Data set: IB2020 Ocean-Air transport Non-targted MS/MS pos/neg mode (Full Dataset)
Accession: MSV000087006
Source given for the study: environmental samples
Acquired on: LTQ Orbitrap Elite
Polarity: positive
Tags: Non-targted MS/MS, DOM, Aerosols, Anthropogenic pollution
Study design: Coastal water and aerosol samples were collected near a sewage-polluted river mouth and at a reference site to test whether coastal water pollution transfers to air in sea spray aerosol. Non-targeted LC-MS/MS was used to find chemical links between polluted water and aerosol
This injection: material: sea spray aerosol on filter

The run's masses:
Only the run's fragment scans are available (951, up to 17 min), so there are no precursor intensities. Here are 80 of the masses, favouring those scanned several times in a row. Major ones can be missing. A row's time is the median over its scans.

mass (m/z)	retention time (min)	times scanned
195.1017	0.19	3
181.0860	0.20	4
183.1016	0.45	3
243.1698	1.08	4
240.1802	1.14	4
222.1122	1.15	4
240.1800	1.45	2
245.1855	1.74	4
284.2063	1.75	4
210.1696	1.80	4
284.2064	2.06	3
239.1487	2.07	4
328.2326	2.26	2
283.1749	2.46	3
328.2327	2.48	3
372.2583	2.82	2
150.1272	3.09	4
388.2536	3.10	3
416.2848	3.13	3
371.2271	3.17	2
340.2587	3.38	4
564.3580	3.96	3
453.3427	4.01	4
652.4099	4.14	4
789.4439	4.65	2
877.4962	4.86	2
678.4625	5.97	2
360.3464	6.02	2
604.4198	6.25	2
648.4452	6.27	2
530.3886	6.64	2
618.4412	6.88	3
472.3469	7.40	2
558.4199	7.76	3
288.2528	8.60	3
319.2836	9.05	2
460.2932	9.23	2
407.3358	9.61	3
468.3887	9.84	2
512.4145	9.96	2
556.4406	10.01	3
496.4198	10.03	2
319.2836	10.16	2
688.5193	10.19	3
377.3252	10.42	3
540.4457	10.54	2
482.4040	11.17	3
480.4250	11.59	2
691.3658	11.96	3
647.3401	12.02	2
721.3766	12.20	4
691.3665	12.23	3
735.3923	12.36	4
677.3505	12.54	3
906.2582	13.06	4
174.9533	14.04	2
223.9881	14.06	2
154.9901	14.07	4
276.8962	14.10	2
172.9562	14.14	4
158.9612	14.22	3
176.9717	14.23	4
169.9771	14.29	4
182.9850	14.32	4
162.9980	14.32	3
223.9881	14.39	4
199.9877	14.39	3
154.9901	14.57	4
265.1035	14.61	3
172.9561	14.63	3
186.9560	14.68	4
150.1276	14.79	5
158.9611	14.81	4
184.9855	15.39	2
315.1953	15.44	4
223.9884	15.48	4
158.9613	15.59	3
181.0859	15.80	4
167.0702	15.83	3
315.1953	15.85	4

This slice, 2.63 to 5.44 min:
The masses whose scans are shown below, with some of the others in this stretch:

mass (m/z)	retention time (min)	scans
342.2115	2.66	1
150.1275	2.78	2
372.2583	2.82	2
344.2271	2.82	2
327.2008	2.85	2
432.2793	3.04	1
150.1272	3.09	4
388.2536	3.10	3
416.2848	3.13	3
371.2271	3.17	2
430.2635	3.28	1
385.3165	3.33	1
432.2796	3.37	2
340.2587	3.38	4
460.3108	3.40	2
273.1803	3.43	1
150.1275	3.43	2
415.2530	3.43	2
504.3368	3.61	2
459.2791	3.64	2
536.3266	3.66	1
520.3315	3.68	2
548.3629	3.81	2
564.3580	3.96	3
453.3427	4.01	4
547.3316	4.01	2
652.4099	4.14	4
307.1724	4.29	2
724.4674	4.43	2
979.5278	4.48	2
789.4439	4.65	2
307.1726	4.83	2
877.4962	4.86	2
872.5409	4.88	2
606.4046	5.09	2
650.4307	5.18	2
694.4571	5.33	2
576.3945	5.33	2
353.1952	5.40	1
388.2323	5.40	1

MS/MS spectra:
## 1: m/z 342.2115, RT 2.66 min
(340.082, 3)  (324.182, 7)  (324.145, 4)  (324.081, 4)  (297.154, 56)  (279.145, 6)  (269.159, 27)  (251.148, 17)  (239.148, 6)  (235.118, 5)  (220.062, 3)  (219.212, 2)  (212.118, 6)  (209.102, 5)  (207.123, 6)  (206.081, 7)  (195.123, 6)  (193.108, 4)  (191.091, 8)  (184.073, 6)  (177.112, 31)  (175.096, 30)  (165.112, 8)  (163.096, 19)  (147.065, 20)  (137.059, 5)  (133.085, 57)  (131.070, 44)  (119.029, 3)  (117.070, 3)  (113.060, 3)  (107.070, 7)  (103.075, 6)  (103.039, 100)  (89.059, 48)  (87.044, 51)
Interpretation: [M+NH4]+ of C14H28O8; a weak lead is CCOC(=O)COCCOCCOCCOCCOCCO or something close to it.
Assigned peaks: 297.154 C12H25O8+ (C2H7N lost); 269.159 C11H25O7+ (C3H7NO lost); 251.148 C11H23O6+ (C3H9NO2 lost); 239.148 C10H23O6+ (C4H9NO2 lost); 209.102 C8H17O6+ (C6H15NO2 lost); 207.123 C9H19O5+ (C5H13NO3 lost); 195.123 C8H19O5+ (C6H13NO3 lost); 177.112 C8H17O4+ (C6H15NO4 lost); 175.096 C8H15O4+; 165.112 C7H17O4+ (C7H15NO4 lost); 163.096 C7H15O4+ (C7H17NO4 lost); 147.065 C6H11O4+; 137.059 C8H9O2+; 133.085 C6H13O3+; 131.070 C6H11O3+; 107.070 C4H11O3+; 103.075 C5H11O2+; 103.039 C4H7O3+; 89.059 C4H9O2+; 87.044 C4H7O2+
Chance of each structure for C14H28O8 [M+NH4]+: CCOC(=O)COCCOCCOCCOCCOCCO, p=0.42; other, p=0.58

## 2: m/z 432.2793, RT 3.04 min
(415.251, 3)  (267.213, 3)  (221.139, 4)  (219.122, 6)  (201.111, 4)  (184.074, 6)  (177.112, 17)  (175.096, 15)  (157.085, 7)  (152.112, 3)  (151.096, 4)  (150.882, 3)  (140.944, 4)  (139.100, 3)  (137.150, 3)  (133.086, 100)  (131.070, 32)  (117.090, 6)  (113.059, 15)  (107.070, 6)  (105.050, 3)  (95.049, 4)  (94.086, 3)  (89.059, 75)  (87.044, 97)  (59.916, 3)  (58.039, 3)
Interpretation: [M+NH4]+ of C18H38O10; probably Nonaethylene glycol, OCCOCCOCCOCCOCCOCCOCCOCCOCCO or a near isomer. Class: Organooxygen compounds.
Assigned peaks: 219.122 C10H19O5+; 177.112 C8H17O4+; 175.096 C8H15O4+; 157.085 C8H13O3+; 133.086 C6H13O3+; 131.070 C6H11O3+; 117.090 C6H13O2+; 113.059 C6H9O2+; 107.070 C4H11O3+; 89.059 C4H9O2+; 87.044 C4H7O2+
Chance of each structure for C18H38O10 [M+NH4]+: Nonaethylene glycol, OCCOCCOCCOCCOCCOCCOCCOCCOCCO, p=0.38; other, p=0.62

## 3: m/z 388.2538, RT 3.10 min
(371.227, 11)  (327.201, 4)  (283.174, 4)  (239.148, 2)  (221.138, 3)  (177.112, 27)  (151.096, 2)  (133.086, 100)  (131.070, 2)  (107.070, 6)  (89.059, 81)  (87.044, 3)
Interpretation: Octaethylene glycol, OCCOCCOCCOCCOCCOCCOCCOCCO; C16H34O9, [M+NH4]+. No standard was run. Class: Organooxygen compounds.
Assigned peaks: 371.227 C16H35O9+ (NH3 lost); 177.112 C8H17O4+ from *CCOCCOCCOCCO; 133.086 C6H13O3+ from *CCOCCOCCO; 107.070 C4H11O3+ from *OCCOCCO; 89.059 C4H9O2+ from *CCOCCO
Chance of each structure for C16H34O9 [M+NH4]+: Octaethylene glycol, OCCOCCOCCOCCOCCOCCOCCOCCO, p=0.90; other, p=0.10

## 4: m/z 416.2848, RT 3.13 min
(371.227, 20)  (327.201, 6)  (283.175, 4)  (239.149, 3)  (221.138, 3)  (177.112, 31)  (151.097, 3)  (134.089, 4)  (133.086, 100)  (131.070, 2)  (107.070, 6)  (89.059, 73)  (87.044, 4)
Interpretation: Likely formula C18H38O9 ([M+NH4]+, ion C18H42NO9+). Class: Organooxygen compounds.
Assigned peaks: 371.227 C16H35O9+ (C2H7N lost); 327.201 C14H31O8+ (C4H11NO lost); 283.175 C12H27O7+ (C6H15NO2 lost); 177.112 C8H17O4+; 133.086 C6H13O3+; 107.070 C4H11O3+; 89.059 C4H9O2+
Chance of each structure for C18H38O9 [M+NH4]+: 3,6,9,12,15,18,21,24-octaoxahexacosan-1-ol, CCOCCOCCOCCOCCOCCOCCOCCOCCO, p=0.41; other, p=0.59

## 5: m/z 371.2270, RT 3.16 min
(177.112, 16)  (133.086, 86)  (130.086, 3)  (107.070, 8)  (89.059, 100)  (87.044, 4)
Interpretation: Appears at about the same time as scan 3, and the two masses fit one molecule, C16H34O9, as [M+NH4]+ there and [M+H]+ here. [M+H]+ of C16H34O9; best candidate, uncertain: Octaethylene glycol, OCCOCCOCCOCCOCCOCCOCCOCCO. Class: Organooxygen compounds.
Assigned peaks: 177.112 C8H17O4+ (C8H18O5 lost); 133.086 C6H13O3+; 107.070 C4H11O3+; 89.059 C4H9O2+; 87.044 C4H7O2+
Chance of each structure for C16H34O9 [M+H]+: Octaethylene glycol, OCCOCCOCCOCCOCCOCCOCCOCCO, p=0.57; other, p=0.43

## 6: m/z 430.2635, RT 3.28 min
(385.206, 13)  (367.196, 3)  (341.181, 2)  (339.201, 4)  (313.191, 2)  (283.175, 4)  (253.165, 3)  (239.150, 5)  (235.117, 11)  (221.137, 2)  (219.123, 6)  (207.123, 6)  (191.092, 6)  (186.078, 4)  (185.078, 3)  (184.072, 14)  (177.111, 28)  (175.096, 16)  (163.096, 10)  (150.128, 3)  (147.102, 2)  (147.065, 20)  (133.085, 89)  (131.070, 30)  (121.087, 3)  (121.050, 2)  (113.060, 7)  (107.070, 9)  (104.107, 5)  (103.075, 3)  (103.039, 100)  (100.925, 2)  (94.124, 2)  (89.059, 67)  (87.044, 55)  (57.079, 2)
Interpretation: [M+NH4]+ of C18H36O10; best candidate, uncertain: CCOC(=O)COCCOCCOCCOCCOCCOCCOCCO.
Assigned peaks: 385.206 C16H33O10+ (C2H7N lost); 235.117 C10H19O6+; 219.123 C10H19O5+; 177.111 C8H17O4+; 175.096 C8H15O4+; 163.096 C7H15O4+; 147.065 C6H11O4+; 133.085 C6H13O3+; 131.070 C6H11O3+; 113.060 C6H9O2+; 107.070 C4H11O3+; 103.039 C4H7O3+; 89.059 C4H9O2+; 87.044 C4H7O2+
Chance of each structure for C18H36O10 [M+NH4]+: CCOC(=O)COCCOCCOCCOCCOCCOCCOCCO, p=0.68; COC(=O)CCOCCOCCOCCOCCOCCOCCOCCO, p=0.05; other, p=0.27

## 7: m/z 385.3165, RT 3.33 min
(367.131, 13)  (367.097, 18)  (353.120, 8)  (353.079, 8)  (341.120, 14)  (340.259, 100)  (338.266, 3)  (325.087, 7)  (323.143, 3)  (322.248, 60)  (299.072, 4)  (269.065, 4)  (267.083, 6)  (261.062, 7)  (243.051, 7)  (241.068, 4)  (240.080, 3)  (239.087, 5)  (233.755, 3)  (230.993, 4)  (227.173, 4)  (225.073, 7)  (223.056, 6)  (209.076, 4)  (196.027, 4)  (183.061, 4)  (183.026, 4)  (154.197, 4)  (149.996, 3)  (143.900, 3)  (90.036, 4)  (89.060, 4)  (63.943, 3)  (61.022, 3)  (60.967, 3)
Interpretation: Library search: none. Candidate ion formulas, none certain: C20H41N4O3+, score 0.08. Losses from the precursor: C2H7N to 340.259.

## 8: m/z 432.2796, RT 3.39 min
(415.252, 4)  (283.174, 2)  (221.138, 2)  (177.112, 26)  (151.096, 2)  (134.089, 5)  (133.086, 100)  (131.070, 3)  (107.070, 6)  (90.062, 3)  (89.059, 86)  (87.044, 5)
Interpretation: Likely Nonaethylene glycol, OCCOCCOCCOCCOCCOCCOCCOCCOCCO (C18H38O10, [M+NH4]+). Class: Organooxygen compounds.
Assigned peaks: 177.112 C8H17O4+ from *CCOCCOCCOCCO; 133.086 C6H13O3+ from *CCOCCOCCO; 107.070 C4H11O3+ from *OCCOCCO; 89.059 C4H9O2+ from *CCOCCO; 87.044 C4H7O2+
Chance of each structure for C18H38O10 [M+NH4]+: Nonaethylene glycol, OCCOCCOCCOCCOCCOCCOCCOCCOCCO, p=0.88; other, p=0.12

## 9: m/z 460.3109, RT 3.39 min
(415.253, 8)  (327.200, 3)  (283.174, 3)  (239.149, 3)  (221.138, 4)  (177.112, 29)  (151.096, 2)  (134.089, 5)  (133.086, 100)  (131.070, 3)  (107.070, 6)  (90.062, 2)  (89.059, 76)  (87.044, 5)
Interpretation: [M+NH4]+ of C20H42O10; best candidate, uncertain: PEG-10EO, CCOCCOCCOCCOCCOCCOCCOCCOCCOCCO.
Assigned peaks: 415.253 C18H39O10+ (C2H7N lost); 177.112 C8H17O4+; 133.086 C6H13O3+; 107.070 C4H11O3+; 89.059 C4H9O2+; 87.044 C4H7O2+
Chance of each structure for C20H42O10 [M+NH4]+: PEG-10EO, CCOCCOCCOCCOCCOCCOCCOCCOCCOCCO, p=0.55; other, p=0.45

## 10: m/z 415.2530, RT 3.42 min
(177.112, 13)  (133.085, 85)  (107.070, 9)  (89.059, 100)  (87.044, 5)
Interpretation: Comes out with scan 8, and the two masses fit one molecule, C18H38O10, as [M+NH4]+ there and [M+H]+ here. [M+H]+ of C18H38O10; best candidate, uncertain: Nonaethylene glycol, OCCOCCOCCOCCOCCOCCOCCOCCOCCO. Class: Organooxygen compounds.
Assigned peaks: 177.112 C8H17O4+; 133.085 C6H13O3+; 107.070 C4H11O3+; 89.059 C4H9O2+; 87.044 C4H7O2+
Chance of each structure for C18H38O10 [M+H]+: Nonaethylene glycol, OCCOCCOCCOCCOCCOCCOCCOCCOCCO, p=0.59; other, p=0.41

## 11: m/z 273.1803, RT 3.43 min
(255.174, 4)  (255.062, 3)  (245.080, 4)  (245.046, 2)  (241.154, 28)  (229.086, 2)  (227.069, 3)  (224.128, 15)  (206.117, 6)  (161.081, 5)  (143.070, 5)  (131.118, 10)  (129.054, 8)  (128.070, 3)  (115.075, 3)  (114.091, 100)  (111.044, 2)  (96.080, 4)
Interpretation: Likely formula C13H24N2O4 ([M+H]+, ion C13H25N2O4+).
Assigned peaks: 241.154 C12H21N2O3+ (CH4O lost); 224.128 C12H18NO3+; 206.117 C12H16NO2+; 161.081 C7H13O4+ (C6H12N2 lost); 143.070 C7H11O3+ (C6H14N2O lost); 131.118 C6H15N2O+ (C7H10O3 lost); 129.054 C6H9O3+ (C7H16N2O lost); 114.091 C6H12NO+ (C7H13NO3 lost)
Chance of each structure for C13H24N2O4 [M+H]+: NC(=O)CCCCCNC(=O)CCCCCC(=O)O (in silico), p=0.07; COC(=O)CCCCC(=O)NCCCCCC(N)=O (in silico), p=0.05; other, p=0.88

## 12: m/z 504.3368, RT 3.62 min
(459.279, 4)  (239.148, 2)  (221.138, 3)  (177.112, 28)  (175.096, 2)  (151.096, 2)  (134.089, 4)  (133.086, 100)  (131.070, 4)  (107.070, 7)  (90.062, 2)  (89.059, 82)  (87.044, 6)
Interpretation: [M+NH4]+ of C22H46O11; best candidate, uncertain: CCOCCOCCOCCOCCOCCOCCOCCOCCOCCOCCO. Class: Organooxygen compounds.
Assigned peaks: 177.112 C8H17O4+; 133.086 C6H13O3+; 107.070 C4H11O3+; 89.059 C4H9O2+; 87.044 C4H7O2+
Chance of each structure for C22H46O11 [M+NH4]+: CCOCCOCCOCCOCCOCCOCCOCCOCCOCCOCCO, p=0.64; OCCOCCOCCOCCOCCCCOCCOCCOCCOCCOCCO, p=0.03; other, p=0.33

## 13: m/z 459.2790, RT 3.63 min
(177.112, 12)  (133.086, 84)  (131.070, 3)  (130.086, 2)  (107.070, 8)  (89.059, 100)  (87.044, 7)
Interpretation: Likely decaethylene glycol, OCCOCCOCCOCCOCCOCCOCCOCCOCCOCCO (C20H42O11, [M+H]+).
Assigned peaks: 177.112 C8H17O4+ from *CCOCCOCCOCCO; 133.086 C6H13O3+ from *CCOCCOCCO; 107.070 C4H11O3+ from *OCCOCCO; 89.059 C4H9O2+ from *CCOCCO; 87.044 C4H7O2+
Chance of each structure for C20H42O11 [M+H]+: decaethylene glycol, OCCOCCOCCOCCOCCOCCOCCOCCOCCOCCO, p=0.72; other, p=0.28

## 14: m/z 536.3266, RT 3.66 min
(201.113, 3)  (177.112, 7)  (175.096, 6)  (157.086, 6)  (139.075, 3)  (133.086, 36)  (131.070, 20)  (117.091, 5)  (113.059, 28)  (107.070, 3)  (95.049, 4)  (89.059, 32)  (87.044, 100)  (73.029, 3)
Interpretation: Likely formula C22H46O13 ([M+NH4]+, ion C22H50NO13+). Class: Organooxygen compounds.
Assigned peaks: 177.112 C8H17O4+; 175.096 C8H15O4+; 157.086 C8H13O3+; 133.086 C6H13O3+; 131.070 C6H11O3+; 117.091 C6H13O2+; 113.059 C6H9O2+; 89.059 C4H9O2+; 87.044 C4H7O2+

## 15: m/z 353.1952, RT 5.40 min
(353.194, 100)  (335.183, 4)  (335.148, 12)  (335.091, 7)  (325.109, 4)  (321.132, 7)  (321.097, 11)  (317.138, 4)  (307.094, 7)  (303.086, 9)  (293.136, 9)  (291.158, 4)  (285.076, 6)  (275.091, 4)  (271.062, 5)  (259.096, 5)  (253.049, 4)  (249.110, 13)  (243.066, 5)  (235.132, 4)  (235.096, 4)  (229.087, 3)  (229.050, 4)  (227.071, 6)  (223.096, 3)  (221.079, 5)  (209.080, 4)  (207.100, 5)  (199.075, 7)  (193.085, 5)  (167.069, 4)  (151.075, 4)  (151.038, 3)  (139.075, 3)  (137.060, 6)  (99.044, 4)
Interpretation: Ion formula probably C19H29O6+.

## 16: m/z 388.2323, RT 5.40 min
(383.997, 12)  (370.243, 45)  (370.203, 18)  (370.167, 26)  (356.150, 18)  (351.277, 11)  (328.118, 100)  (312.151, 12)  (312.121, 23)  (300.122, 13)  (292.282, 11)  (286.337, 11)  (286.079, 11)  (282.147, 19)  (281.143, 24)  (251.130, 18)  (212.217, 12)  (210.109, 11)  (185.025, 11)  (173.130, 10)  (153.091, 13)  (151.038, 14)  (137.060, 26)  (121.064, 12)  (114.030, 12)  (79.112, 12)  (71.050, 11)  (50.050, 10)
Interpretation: Ion formula probably C19H34NO7+. This ion alone may not settle the call.

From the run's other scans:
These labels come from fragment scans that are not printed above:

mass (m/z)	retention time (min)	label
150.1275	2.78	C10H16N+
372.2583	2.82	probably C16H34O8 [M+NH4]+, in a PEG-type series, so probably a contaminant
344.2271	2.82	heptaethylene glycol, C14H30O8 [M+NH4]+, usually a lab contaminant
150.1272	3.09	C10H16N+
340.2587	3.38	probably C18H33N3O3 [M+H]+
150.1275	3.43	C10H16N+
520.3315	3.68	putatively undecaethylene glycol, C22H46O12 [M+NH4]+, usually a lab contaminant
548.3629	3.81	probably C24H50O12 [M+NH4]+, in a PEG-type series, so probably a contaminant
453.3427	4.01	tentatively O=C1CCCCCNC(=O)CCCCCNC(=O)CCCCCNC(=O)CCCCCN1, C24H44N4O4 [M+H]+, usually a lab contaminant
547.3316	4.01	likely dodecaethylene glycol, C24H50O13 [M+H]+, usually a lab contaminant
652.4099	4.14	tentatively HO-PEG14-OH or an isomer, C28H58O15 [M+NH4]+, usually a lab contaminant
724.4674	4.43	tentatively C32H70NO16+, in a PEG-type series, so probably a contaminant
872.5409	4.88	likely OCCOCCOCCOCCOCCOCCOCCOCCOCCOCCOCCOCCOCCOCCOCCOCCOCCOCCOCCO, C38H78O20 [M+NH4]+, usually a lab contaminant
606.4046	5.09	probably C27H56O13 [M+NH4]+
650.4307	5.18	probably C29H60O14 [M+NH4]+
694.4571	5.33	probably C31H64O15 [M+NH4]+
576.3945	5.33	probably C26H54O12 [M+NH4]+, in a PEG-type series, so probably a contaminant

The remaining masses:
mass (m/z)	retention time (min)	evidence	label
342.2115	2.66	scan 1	tentatively CCOC(=O)COCCOCCOCCOCCOCCO or an isomer, C14H28O8 [M+NH4]+, usually a lab contaminant
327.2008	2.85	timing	probably [M+H]+ of the molecule that gives 344.2271 (heptaethylene glycol), usually a lab contaminant
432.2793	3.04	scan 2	likely Nonaethylene glycol or an isomer, C18H38O10 [M+NH4]+, usually a lab contaminant
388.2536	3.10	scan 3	Octaethylene glycol, C16H34O9 [M+NH4]+, usually a lab contaminant
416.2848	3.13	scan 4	probably C18H38O9 [M+NH4]+, in a PEG-type series, so probably a contaminant
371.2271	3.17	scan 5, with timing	probably [M+H]+ of the molecule that gives 388.2536 (Octaethylene glycol), usually a lab contaminant
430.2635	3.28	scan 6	tentatively CCOC(=O)COCCOCCOCCOCCOCCOCCOCCO, C18H36O10 [M+NH4]+, usually a lab contaminant
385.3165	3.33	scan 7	unlabelled
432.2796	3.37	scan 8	likely Nonaethylene glycol, C18H38O10 [M+NH4]+, usually a lab contaminant
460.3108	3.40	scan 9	tentatively PEG-10EO, C20H42O10 [M+NH4]+, usually a lab contaminant
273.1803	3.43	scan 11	probably C13H24N2O4 [M+H]+
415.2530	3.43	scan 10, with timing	probably [M+H]+ of the molecule that gives 432.2796 (likely Nonaethylene glycol), usually a lab contaminant
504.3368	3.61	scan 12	tentatively CCOCCOCCOCCOCCOCCOCCOCCOCCOCCOCCO, C22H46O11 [M+NH4]+, usually a lab contaminant
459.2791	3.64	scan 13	likely decaethylene glycol, C20H42O11 [M+H]+, usually a lab contaminant
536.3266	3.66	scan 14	probably C22H46O13 [M+NH4]+
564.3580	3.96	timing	probably [M+NH4]+ of the molecule that gives 547.3316 (likely dodecaethylene glycol), usually a lab contaminant
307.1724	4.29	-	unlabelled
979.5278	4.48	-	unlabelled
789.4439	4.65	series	likely a PEG-type polymer or detergent, in a series 44.026 Da apart in neutral mass
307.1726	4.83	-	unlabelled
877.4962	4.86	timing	probably [M+Na]+ of the molecule that gives 872.5409 (C38H78O20), usually a lab contaminant
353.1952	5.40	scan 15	tentatively C19H29O6+
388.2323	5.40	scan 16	tentatively C19H34NO7+

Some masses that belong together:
- At 2.82 min, 2 masses probably come from one molecule, heptaethylene glycol (C14H30O8), usually a lab contaminant: 344.2271 [M+NH4]+ and 327.2008 [M+H]+.
- At 3.10 min, 2 masses probably come from one molecule, Octaethylene glycol (C16H34O9), usually a lab contaminant: 388.2536 [M+NH4]+ and 371.2271 [M+H]+.
- At 3.37 min, 2 masses probably come from one molecule, likely Nonaethylene glycol (C18H38O10), usually a lab contaminant: 432.2796 [M+NH4]+ and 415.2530 [M+H]+.
- At 4.01 min, 2 masses probably come from one molecule, likely dodecaethylene glycol (C24H50O13), usually a lab contaminant: 547.3316 [M+H]+ and 564.3580 [M+NH4]+.
- At 4.88 min, 2 masses probably come from one molecule, likely OCCOCCOCCOCCOCCOCCOCCOCCOCCOCCOCCOCCOCCOCCOCCOCCOCCOCCOCCO (C38H78O20), usually a lab contaminant: 872.5409 [M+NH4]+ and 877.4962 [M+Na]+.